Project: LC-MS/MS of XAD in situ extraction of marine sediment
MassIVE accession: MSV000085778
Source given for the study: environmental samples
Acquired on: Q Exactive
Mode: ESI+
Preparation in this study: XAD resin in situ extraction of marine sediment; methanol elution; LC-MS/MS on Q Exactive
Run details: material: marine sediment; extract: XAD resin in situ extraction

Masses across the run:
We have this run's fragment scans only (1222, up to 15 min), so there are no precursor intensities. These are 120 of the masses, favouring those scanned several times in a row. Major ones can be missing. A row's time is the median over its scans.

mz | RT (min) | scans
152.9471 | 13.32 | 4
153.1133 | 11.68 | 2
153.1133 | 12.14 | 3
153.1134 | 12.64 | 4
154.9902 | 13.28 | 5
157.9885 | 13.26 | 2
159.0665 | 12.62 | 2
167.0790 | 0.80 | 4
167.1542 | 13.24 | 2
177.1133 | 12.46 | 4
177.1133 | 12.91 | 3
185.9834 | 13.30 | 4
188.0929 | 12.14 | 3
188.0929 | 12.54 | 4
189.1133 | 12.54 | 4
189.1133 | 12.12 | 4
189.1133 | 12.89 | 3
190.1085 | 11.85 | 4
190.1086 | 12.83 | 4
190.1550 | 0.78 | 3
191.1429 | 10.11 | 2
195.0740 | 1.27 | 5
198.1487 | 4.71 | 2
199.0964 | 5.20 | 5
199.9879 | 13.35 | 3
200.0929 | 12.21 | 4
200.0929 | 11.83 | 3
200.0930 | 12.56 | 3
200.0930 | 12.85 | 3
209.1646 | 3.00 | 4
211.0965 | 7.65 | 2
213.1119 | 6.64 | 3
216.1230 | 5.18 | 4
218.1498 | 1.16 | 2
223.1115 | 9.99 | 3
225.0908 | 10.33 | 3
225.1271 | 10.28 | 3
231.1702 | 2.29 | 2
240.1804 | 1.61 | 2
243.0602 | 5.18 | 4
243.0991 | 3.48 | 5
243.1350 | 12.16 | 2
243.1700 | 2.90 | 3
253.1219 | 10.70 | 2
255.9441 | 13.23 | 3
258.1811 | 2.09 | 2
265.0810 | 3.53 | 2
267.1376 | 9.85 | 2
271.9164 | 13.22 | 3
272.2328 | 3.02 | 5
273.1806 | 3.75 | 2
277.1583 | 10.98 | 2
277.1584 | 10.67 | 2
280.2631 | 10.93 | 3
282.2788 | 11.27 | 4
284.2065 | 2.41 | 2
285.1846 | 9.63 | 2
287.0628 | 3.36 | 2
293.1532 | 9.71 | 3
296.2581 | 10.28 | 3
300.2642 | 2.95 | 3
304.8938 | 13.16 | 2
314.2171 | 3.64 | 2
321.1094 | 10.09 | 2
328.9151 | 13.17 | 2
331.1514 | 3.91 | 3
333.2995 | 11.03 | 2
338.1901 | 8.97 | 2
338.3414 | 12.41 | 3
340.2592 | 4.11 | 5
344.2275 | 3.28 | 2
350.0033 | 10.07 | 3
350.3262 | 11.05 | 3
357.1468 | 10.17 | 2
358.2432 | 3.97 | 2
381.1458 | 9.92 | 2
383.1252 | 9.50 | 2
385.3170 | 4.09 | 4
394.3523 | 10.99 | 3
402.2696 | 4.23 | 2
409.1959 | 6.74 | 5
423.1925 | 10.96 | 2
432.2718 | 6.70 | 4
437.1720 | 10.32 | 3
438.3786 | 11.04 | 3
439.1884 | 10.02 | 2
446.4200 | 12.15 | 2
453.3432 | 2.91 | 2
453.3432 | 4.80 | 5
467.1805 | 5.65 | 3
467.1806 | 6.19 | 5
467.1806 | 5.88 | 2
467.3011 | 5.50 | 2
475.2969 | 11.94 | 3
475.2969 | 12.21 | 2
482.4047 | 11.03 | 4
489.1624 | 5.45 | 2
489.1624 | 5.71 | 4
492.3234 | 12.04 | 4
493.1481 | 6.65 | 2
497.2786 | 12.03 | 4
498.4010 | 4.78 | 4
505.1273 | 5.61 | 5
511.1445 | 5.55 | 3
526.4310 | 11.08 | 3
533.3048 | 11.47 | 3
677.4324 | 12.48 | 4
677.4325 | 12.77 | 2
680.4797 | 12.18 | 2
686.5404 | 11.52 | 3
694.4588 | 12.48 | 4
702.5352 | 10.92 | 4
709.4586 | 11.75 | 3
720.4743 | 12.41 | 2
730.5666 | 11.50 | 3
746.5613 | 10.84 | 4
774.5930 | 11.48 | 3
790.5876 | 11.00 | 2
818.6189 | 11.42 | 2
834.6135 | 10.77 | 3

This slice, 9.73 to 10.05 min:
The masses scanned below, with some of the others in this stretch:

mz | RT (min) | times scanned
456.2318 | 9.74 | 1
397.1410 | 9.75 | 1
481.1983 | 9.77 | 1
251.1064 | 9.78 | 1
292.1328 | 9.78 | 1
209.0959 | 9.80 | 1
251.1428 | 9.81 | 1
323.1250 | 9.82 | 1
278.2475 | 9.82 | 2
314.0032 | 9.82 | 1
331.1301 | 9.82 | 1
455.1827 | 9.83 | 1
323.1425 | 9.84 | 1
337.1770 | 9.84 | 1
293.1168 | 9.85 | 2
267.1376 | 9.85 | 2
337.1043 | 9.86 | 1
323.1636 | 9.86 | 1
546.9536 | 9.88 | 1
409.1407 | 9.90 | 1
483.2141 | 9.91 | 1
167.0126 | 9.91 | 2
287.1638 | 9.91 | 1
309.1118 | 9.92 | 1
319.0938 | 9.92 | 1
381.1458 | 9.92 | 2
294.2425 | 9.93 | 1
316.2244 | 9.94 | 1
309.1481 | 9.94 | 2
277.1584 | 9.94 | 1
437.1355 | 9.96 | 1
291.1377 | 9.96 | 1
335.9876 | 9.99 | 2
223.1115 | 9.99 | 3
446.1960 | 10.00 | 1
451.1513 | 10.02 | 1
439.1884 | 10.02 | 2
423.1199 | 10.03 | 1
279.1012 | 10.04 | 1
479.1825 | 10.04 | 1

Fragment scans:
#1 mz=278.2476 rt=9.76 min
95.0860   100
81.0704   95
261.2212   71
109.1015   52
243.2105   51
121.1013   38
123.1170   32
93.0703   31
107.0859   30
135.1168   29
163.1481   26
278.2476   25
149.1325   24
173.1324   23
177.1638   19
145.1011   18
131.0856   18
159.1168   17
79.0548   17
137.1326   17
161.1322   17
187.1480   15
Ion formula C18H32NO+; adduct and structure open. Estimated probability 0.96.
Peak formulas, by exact mass: 278.2476 C18H32NO+ (precursor); 261.2212 C18H29O+ (NH3 lost); 243.2105 C18H27+ (H2O + NH3 lost); 177.1638 C13H21+ (C5H11NO lost); 163.1481 C12H19+ (C6H13NO lost); 161.1322 C12H17+ (C6H15NO lost); 149.1325 C11H17+ (C7H15NO lost); 145.1011 C11H13+; 137.1326 C10H17+ (C8H15NO lost); 135.1168 C10H15+ (C8H17NO lost); 131.0856 C10H11+; 123.1170 C9H15+ (C9H17NO lost); 121.1013 C9H13+ (C9H19NO lost); 109.1015 C8H13+ (C10H19NO lost); 107.0859 C8H11+ (C10H21NO lost); 95.0860 C7H11+ (C11H21NO lost); 93.0703 C7H9+ (C11H23NO lost); 81.0704 C6H9+ (C12H23NO lost); 79.0548 C6H7+ (C12H25NO lost)

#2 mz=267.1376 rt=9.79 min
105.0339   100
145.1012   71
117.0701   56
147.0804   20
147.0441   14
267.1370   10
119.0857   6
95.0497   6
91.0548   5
Likely formula C18H18O2 ([M+H]+, ion C18H19O2+). Estimated probability 0.78.
Peak formulas, by exact mass: 267.1370 C18H19O2+ (precursor); 147.0804 C10H11O+ (C8H8O lost); 147.0441 C9H7O2+ (C9H12 lost); 145.1012 C11H13+ (C7H6O2 lost); 119.0857 C9H11+ (C9H8O2 lost); 117.0701 C9H9+ (C9H10O2 lost); 105.0339 C7H5O+ (C11H14O lost); 95.0497 C6H7O+ (C12H12O lost); 91.0548 C7H7+ (C11H12O2 lost)

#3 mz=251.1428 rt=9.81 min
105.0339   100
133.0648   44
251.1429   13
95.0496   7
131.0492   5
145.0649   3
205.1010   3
Ion formula C18H19O+; adduct and structure open. Estimated probability 0.99.
Peak formulas, by exact mass: 251.1429 C18H19O+ (precursor); 133.0648 C9H9O+ (C9H10 lost); 131.0492 C9H7O+ (C9H12 lost); 105.0339 C7H5O+ (C11H14 lost); 95.0496 C6H7O+ (C12H12 lost)

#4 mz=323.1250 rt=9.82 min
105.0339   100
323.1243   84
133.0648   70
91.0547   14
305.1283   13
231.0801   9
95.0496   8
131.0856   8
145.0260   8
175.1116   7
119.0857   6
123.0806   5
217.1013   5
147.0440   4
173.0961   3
Formula candidates: C13H24O7P+ 0.66; C18H20NaO4+ 0.13. If right, neutral C13H23O7P, [M+H]+. Assuming C13H24O7P+: assigned product ions: 175.1116 C12H15O+, 145.0260 C2H10O5P+, 133.0648 C9H9O+, 131.0856 C10H11+, 123.0806 C8H11O+, 119.0857 C9H11+, 105.0339 C7H5O+, 95.0496 C6H7O+, 91.0547 C7H7+.

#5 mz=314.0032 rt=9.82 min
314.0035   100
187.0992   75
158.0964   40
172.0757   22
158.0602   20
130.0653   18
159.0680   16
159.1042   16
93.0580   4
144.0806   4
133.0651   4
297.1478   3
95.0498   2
Unassigned.

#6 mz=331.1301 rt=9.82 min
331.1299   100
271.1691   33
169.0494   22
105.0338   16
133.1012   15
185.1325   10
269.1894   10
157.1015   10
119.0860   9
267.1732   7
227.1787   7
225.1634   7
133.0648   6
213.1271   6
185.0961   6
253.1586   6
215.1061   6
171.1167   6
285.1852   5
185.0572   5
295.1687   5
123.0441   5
Ion formula C20H20NaO3+; adduct and structure open. Another ion of the same compound would help confirm this. Estimated probability 0.96.
Peak formulas, by exact mass: 331.1299 C20H20NaO3+ (precursor); 213.1271 C15H17O+ (C5H3NaO2 lost); 185.1325 C14H17+ (C6H3NaO3 lost); 185.0961 C13H13O+ (C7H7NaO2 lost); 185.0572 C10H10NaO2+ (C10H10O lost); 171.1167 C13H15+ (C7H5NaO3 lost); 157.1015 C12H13+ (C8H7NaO3 lost); 133.1012 C10H13+ (C10H7NaO3 lost); 133.0648 C9H9O+ (C11H11NaO2 lost); 123.0441 C7H7O2+; 119.0860 C9H11+; 105.0338 C7H5O+

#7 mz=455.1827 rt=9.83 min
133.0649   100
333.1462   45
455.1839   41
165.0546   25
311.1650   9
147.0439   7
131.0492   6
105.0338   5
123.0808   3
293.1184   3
Fragments with one fitting formula: 133.0649 C9H9O+, 131.0492 C9H7O+.

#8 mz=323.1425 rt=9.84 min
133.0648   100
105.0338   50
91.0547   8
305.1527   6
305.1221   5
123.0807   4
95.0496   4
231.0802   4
Formula candidates: C24H19O+ 0.85. Assuming C24H19O+: fragments: 231.0802 C17H11O+, 133.0648 C9H9O+, 123.0807 C8H11O+, 105.0338 C7H5O+, 95.0496 C6H7O+, 91.0547 C7H7+.

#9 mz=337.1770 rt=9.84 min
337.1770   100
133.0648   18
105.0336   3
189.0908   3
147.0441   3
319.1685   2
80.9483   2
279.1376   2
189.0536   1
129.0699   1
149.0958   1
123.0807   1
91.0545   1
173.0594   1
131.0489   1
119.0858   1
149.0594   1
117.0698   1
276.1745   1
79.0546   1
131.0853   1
Precursor loses H2O to 319.1685. Fragments with one fitting formula: 133.0648 C9H9O+, 129.0699 C10H9+, 123.0807 C8H11O+, 91.0545 C7H7+. Formula candidates: C20H26NaO3+ 0.25.

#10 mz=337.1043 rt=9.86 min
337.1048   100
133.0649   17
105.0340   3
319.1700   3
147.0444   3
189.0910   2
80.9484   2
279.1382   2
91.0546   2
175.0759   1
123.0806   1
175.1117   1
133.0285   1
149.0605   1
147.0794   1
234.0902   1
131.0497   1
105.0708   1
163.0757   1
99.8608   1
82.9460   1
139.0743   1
Fragments with one fitting formula: 133.0649 C9H9O+, 123.0806 C8H11O+, 91.0546 C7H7+. Formula candidates: C13H22O8P+ 0.45.

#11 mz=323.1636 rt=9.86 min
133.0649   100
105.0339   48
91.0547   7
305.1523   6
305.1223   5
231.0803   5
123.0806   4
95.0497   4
Best ion formula, uncertain: C21H23O3+. Estimated probability 0.81.
Peak formulas, by exact mass: 133.0649 C9H9O+ (C12H14O2 lost); 123.0806 C8H11O+; 105.0339 C7H5O+; 95.0497 C6H7O+; 91.0547 C7H7+

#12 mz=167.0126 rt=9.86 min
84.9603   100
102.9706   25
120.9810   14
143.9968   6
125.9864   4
Likely inorganic or metal-containing ion. Estimated probability 0.80.

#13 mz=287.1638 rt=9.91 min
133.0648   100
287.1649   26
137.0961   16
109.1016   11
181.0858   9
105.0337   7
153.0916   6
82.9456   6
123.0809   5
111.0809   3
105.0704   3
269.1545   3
Ion formula C18H23O3+; adduct and structure open. Estimated probability 0.99.
Peak formulas, by exact mass: 287.1649 C18H23O3+ (precursor); 181.0858 C10H13O3+ (C8H10 lost); 153.0916 C9H13O2+ (C9H10O lost); 137.0961 C9H13O+ (C9H10O2 lost); 133.0648 C9H9O+ (C9H14O2 lost); 123.0809 C8H11O+ (C10H12O2 lost); 109.1016 C8H13+ (C10H10O3 lost); 105.0337 C7H5O+ (C11H18O2 lost)

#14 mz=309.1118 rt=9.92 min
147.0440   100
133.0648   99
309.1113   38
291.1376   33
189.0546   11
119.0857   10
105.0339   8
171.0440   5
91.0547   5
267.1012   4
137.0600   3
[M+H]+ of C19H16O4, probably Bisdemethoxycurcumin, O=C(C=Cc1ccc(O)cc1)CC(=O)C=Cc1ccc(O)cc1. Estimated probability 0.77.
Peak formulas, by exact mass: 309.1113 C19H17O4+ (precursor); 189.0546 C11H9O3+ (piece *C(=O)CC(=O)C=Cc1ccc(O)cc1); 171.0440 C11H7O2+ (C8H10O2 lost); 147.0440 C9H7O2+ coumaroyl acylium; 133.0648 C9H9O+ (C10H8O3 lost); 119.0857 C9H11+ (C10H6O4 lost); 105.0339 C7H5O+; 91.0547 C7H7+ benzyl/tropylium
Possible structures for C19H16O4 [M+H]+ (probability): 0.77 Bisdemethoxycurcumin, O=C(C=Cc1ccc(O)cc1)CC(=O)C=Cc1ccc(O)cc1; 0.12 5-hydroxy-1,7-bis(2-hydroxyphenyl)hepta-1,4,6-trien-3-one, O=C(C=Cc1ccccc1O)C=C(O)C=Cc1ccccc1O; 0.11 other

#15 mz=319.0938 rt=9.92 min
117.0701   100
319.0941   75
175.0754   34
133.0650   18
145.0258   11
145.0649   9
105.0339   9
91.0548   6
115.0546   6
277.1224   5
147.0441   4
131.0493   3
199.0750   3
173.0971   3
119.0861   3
Formula candidates: C13H20O7P+ 0.74; C18H16NaO4+ 0.08. If right, neutral C13H19O7P, [M+H]+. Assuming C13H20O7P+: fragment formulas: 175.0754 C11H11O2+, 145.0649 C10H9O+, 145.0258 C2H10O5P+, 133.0650 C9H9O+, 117.0701 C9H9+, 115.0546 C9H7+, 105.0339 C7H5O+, 91.0548 C7H7+.

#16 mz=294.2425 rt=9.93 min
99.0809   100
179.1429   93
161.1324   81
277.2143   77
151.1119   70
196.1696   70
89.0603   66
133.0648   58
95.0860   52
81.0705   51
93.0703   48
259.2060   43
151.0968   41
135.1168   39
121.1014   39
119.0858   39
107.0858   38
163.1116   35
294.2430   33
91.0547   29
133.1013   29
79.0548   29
A weak lead: FA 18:3;O amide, C18H31NO2, [M+H]+. Estimated probability 0.71.
Peak formulas, by exact mass: 294.2430 C18H32NO2+ (precursor); 259.2060 C18H27O+ (H2O + NH3 lost); 196.1696 C12H22NO+ (C6H10O lost); 179.1429 C12H19O+ (C6H13NO lost); 163.1116 C11H15O+ (C7H17NO lost); 161.1324 C12H17+ (C6H15NO2 lost); 151.1119 C10H15O+ (C8H17NO lost); 135.1168 C10H15+ (C8H17NO2 lost); 133.1013 C10H13+ (C8H19NO2 lost); 133.0648 C9H9O+; 121.1014 C9H13+ (C9H19NO2 lost); 119.0858 C9H11+ (C9H21NO2 lost); 107.0858 C8H11+ (C10H21NO2 lost); 99.0809 C6H11O+ (C12H21NO lost); 95.0860 C7H11+ (C11H21NO2 lost); 93.0703 C7H9+; 91.0547 C7H7+; 81.0705 C6H9+; 79.0548 C6H7+

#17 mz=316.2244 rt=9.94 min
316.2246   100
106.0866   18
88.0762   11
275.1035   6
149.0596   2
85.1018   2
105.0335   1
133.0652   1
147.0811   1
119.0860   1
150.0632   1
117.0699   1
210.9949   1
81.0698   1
Comes out with scan 16, and the two masses fit one molecule, C18H31NO2, as [M+H]+ there and [M+Na]+ here. A weak lead: FA 18:3;O amide, C18H31NO2, [M+Na]+. Another ion of the same compound would help confirm this. Estimated probability 0.70.
Peak formulas, by exact mass: 316.2246 C18H31NNaO2+ (precursor); 149.0596 C9H9O2+; 147.0811 C10H11O+; 133.0652 C9H9O+; 119.0860 C9H11+ (C9H20NNaO2 lost); 117.0699 C9H9+; 106.0866 C4H12NO2+; 105.0335 C7H5O+; 88.0762 C4H10NO+; 85.1018 C6H13+

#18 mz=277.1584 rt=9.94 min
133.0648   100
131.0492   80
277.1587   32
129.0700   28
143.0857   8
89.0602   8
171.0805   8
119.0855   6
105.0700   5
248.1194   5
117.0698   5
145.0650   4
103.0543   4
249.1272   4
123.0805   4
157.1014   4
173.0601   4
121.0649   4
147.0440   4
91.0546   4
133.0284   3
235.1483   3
Best ion formula, uncertain: C20H21O+. Estimated probability 0.90.
Peak formulas, by exact mass: 277.1587 C20H21O+ (precursor); 249.1272 C18H17O+ (C2H4 lost); 171.0805 C12H11O+ (C8H10 lost); 157.1014 C12H13+ (C8H8O lost); 145.0650 C10H9O+ (C10H12 lost); 143.0857 C11H11+ (C9H10O lost); 133.0648 C9H9O+ (C11H12 lost); 131.0492 C9H7O+ (C11H14 lost); 129.0700 C10H9+ (C10H12O lost); 123.0805 C8H11O+ (C12H10 lost); 121.0649 C8H9O+ (C12H12 lost); 119.0855 C9H11+ (C11H10O lost); 117.0698 C9H9+ (C11H12O lost); 105.0700 C8H9+ (C12H12O lost); 103.0543 C8H7+ (C12H14O lost)

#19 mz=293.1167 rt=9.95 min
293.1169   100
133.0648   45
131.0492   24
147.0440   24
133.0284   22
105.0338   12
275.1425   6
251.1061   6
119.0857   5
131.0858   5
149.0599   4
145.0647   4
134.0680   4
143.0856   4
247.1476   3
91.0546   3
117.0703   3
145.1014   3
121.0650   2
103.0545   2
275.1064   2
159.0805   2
Ion formula C19H17O3+; adduct and structure open. Estimated probability 0.98.
Peak formulas, by exact mass: 293.1169 C19H17O3+ (precursor); 159.0805 C11H11O+ (C8H6O2 lost); 149.0599 C9H9O2+ (C10H8O lost); 147.0440 C9H7O2+ (C10H10O lost); 145.1014 C11H13+ (C8H4O3 lost); 145.0647 C10H9O+ (C9H8O2 lost); 143.0856 C11H11+ (C8H6O3 lost); 133.0648 C9H9O+ (C10H8O2 lost); 133.0284 C8H5O2+ (C11H12O lost); 131.0858 C10H11+ (C9H6O3 lost); 131.0492 C9H7O+ (C10H10O2 lost); 121.0650 C8H9O+ (C11H8O2 lost); 119.0857 C9H11+ (C10H6O3 lost); 117.0703 C9H9+ (C10H8O3 lost); 105.0338 C7H5O+ (C12H12O2 lost); 103.0545 C8H7+ (C11H10O3 lost); 91.0546 C7H7+

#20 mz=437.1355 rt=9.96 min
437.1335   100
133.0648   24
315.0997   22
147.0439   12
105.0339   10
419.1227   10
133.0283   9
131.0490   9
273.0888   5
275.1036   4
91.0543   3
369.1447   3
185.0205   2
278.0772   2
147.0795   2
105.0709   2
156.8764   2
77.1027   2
Fragments with one fitting formula: 133.0648 C9H9O+, 91.0543 C7H7+.

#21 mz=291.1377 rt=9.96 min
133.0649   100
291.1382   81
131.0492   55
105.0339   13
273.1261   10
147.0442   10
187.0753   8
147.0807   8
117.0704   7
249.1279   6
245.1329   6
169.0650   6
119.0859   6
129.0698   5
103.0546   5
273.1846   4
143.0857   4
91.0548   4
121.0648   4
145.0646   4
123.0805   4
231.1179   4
Ion formula C20H19O2+; adduct and structure open. Estimated probability 0.99.
Peak formulas, by exact mass: 291.1382 C20H19O2+ (precursor); 249.1279 C18H17O+ (C2H2O lost); 245.1329 C19H17+ (CH2O2 lost); 187.0753 C12H11O2+ (C8H8 lost); 169.0650 C12H9O+ (C8H10O lost); 147.0807 C10H11O+ (C10H8O lost); 147.0442 C9H7O2+ (C11H12 lost); 145.0646 C10H9O+ (C10H10O lost); 143.0857 C11H11+ (C9H8O2 lost); 133.0649 C9H9O+ (C11H10O lost); 131.0492 C9H7O+ (C11H12O lost); 129.0698 C10H9+ (C10H10O2 lost); 123.0805 C8H11O+ (C12H8O lost); 121.0648 C8H9O+ (C12H10O lost); 119.0859 C9H11+ (C11H8O2 lost); 117.0704 C9H9+ (C11H10O2 lost); 105.0339 C7H5O+ (C13H14O lost); 103.0546 C8H7+ (C12H12O2 lost); 91.0548 C7H7+

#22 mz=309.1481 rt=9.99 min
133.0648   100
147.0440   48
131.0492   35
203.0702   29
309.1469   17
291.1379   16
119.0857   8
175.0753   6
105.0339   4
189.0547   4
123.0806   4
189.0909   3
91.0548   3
Ion formula C20H21O3+; adduct and structure open. Estimated probability 0.99.
Peak formulas, by exact mass: 309.1469 C20H21O3+ (precursor); 291.1379 C20H19O2+ (H2O lost); 203.0702 C12H11O3+ (C8H10 lost); 175.0753 C11H11O2+ (C9H10O lost); 147.0440 C9H7O2+ (C11H14O lost); 133.0648 C9H9O+ (C11H12O2 lost); 131.0492 C9H7O+ (C11H14O2 lost); 119.0857 C9H11+ (C11H10O3 lost); 105.0339 C7H5O+

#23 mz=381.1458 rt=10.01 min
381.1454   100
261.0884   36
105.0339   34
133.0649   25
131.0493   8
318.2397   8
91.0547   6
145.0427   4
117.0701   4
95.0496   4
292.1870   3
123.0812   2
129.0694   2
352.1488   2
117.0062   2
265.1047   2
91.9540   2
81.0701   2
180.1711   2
Fragments with one fitting formula: 133.0649 C9H9O+, 123.0812 C8H11O+, 117.0701 C9H9+, 95.0496 C6H7O+, 91.0547 C7H7+, 81.0701 C6H9+. Possible markers: 91.0547 (benzyl or tropylium).

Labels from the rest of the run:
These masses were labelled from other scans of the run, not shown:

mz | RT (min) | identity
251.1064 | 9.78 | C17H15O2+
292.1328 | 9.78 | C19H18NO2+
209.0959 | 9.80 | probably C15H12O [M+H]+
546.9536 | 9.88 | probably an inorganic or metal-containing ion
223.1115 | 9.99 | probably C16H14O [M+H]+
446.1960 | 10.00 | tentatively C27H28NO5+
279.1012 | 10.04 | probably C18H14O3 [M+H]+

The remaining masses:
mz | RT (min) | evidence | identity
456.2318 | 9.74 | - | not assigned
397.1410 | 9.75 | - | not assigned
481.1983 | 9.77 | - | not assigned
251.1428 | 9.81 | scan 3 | C18H19O+
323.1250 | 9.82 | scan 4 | not assigned
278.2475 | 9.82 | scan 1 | C18H32NO+
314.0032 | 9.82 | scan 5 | not assigned
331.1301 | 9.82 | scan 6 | probably C20H20NaO3+
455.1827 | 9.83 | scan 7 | not assigned
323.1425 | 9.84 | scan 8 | not assigned
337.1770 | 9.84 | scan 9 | not assigned
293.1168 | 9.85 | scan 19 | C19H17O3+
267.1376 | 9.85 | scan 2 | probably C18H18O2 [M+H]+
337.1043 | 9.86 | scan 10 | not assigned
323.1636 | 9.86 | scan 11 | tentatively C21H23O3+
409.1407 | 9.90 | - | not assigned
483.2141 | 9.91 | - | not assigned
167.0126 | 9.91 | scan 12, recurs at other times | probably an inorganic or metal-containing ion (perhaps background, or a peak's tail)
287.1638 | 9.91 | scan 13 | C18H23O3+
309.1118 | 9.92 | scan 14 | likely Bisdemethoxycurcumin, C19H16O4 [M+H]+
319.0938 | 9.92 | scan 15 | not assigned
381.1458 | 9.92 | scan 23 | not assigned
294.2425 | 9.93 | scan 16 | tentatively FA 18:3;O amide, C18H31NO2 [M+H]+
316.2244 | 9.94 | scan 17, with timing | probably [M+Na]+ of the molecule that gives 294.2425 (tentatively FA 18:3;O amide)
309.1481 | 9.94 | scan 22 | C20H21O3+
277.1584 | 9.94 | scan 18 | tentatively C20H21O+
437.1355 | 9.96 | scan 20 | not assigned
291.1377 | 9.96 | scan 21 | C20H19O2+
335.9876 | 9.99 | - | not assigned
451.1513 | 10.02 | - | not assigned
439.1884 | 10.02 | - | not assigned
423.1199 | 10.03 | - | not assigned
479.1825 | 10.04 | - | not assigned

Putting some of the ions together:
- At 9.93 min, 2 masses probably come from one molecule, tentatively FA 18:3;O amide (C18H31NO2): 294.2425 [M+H]+ and 316.2244 [M+Na]+.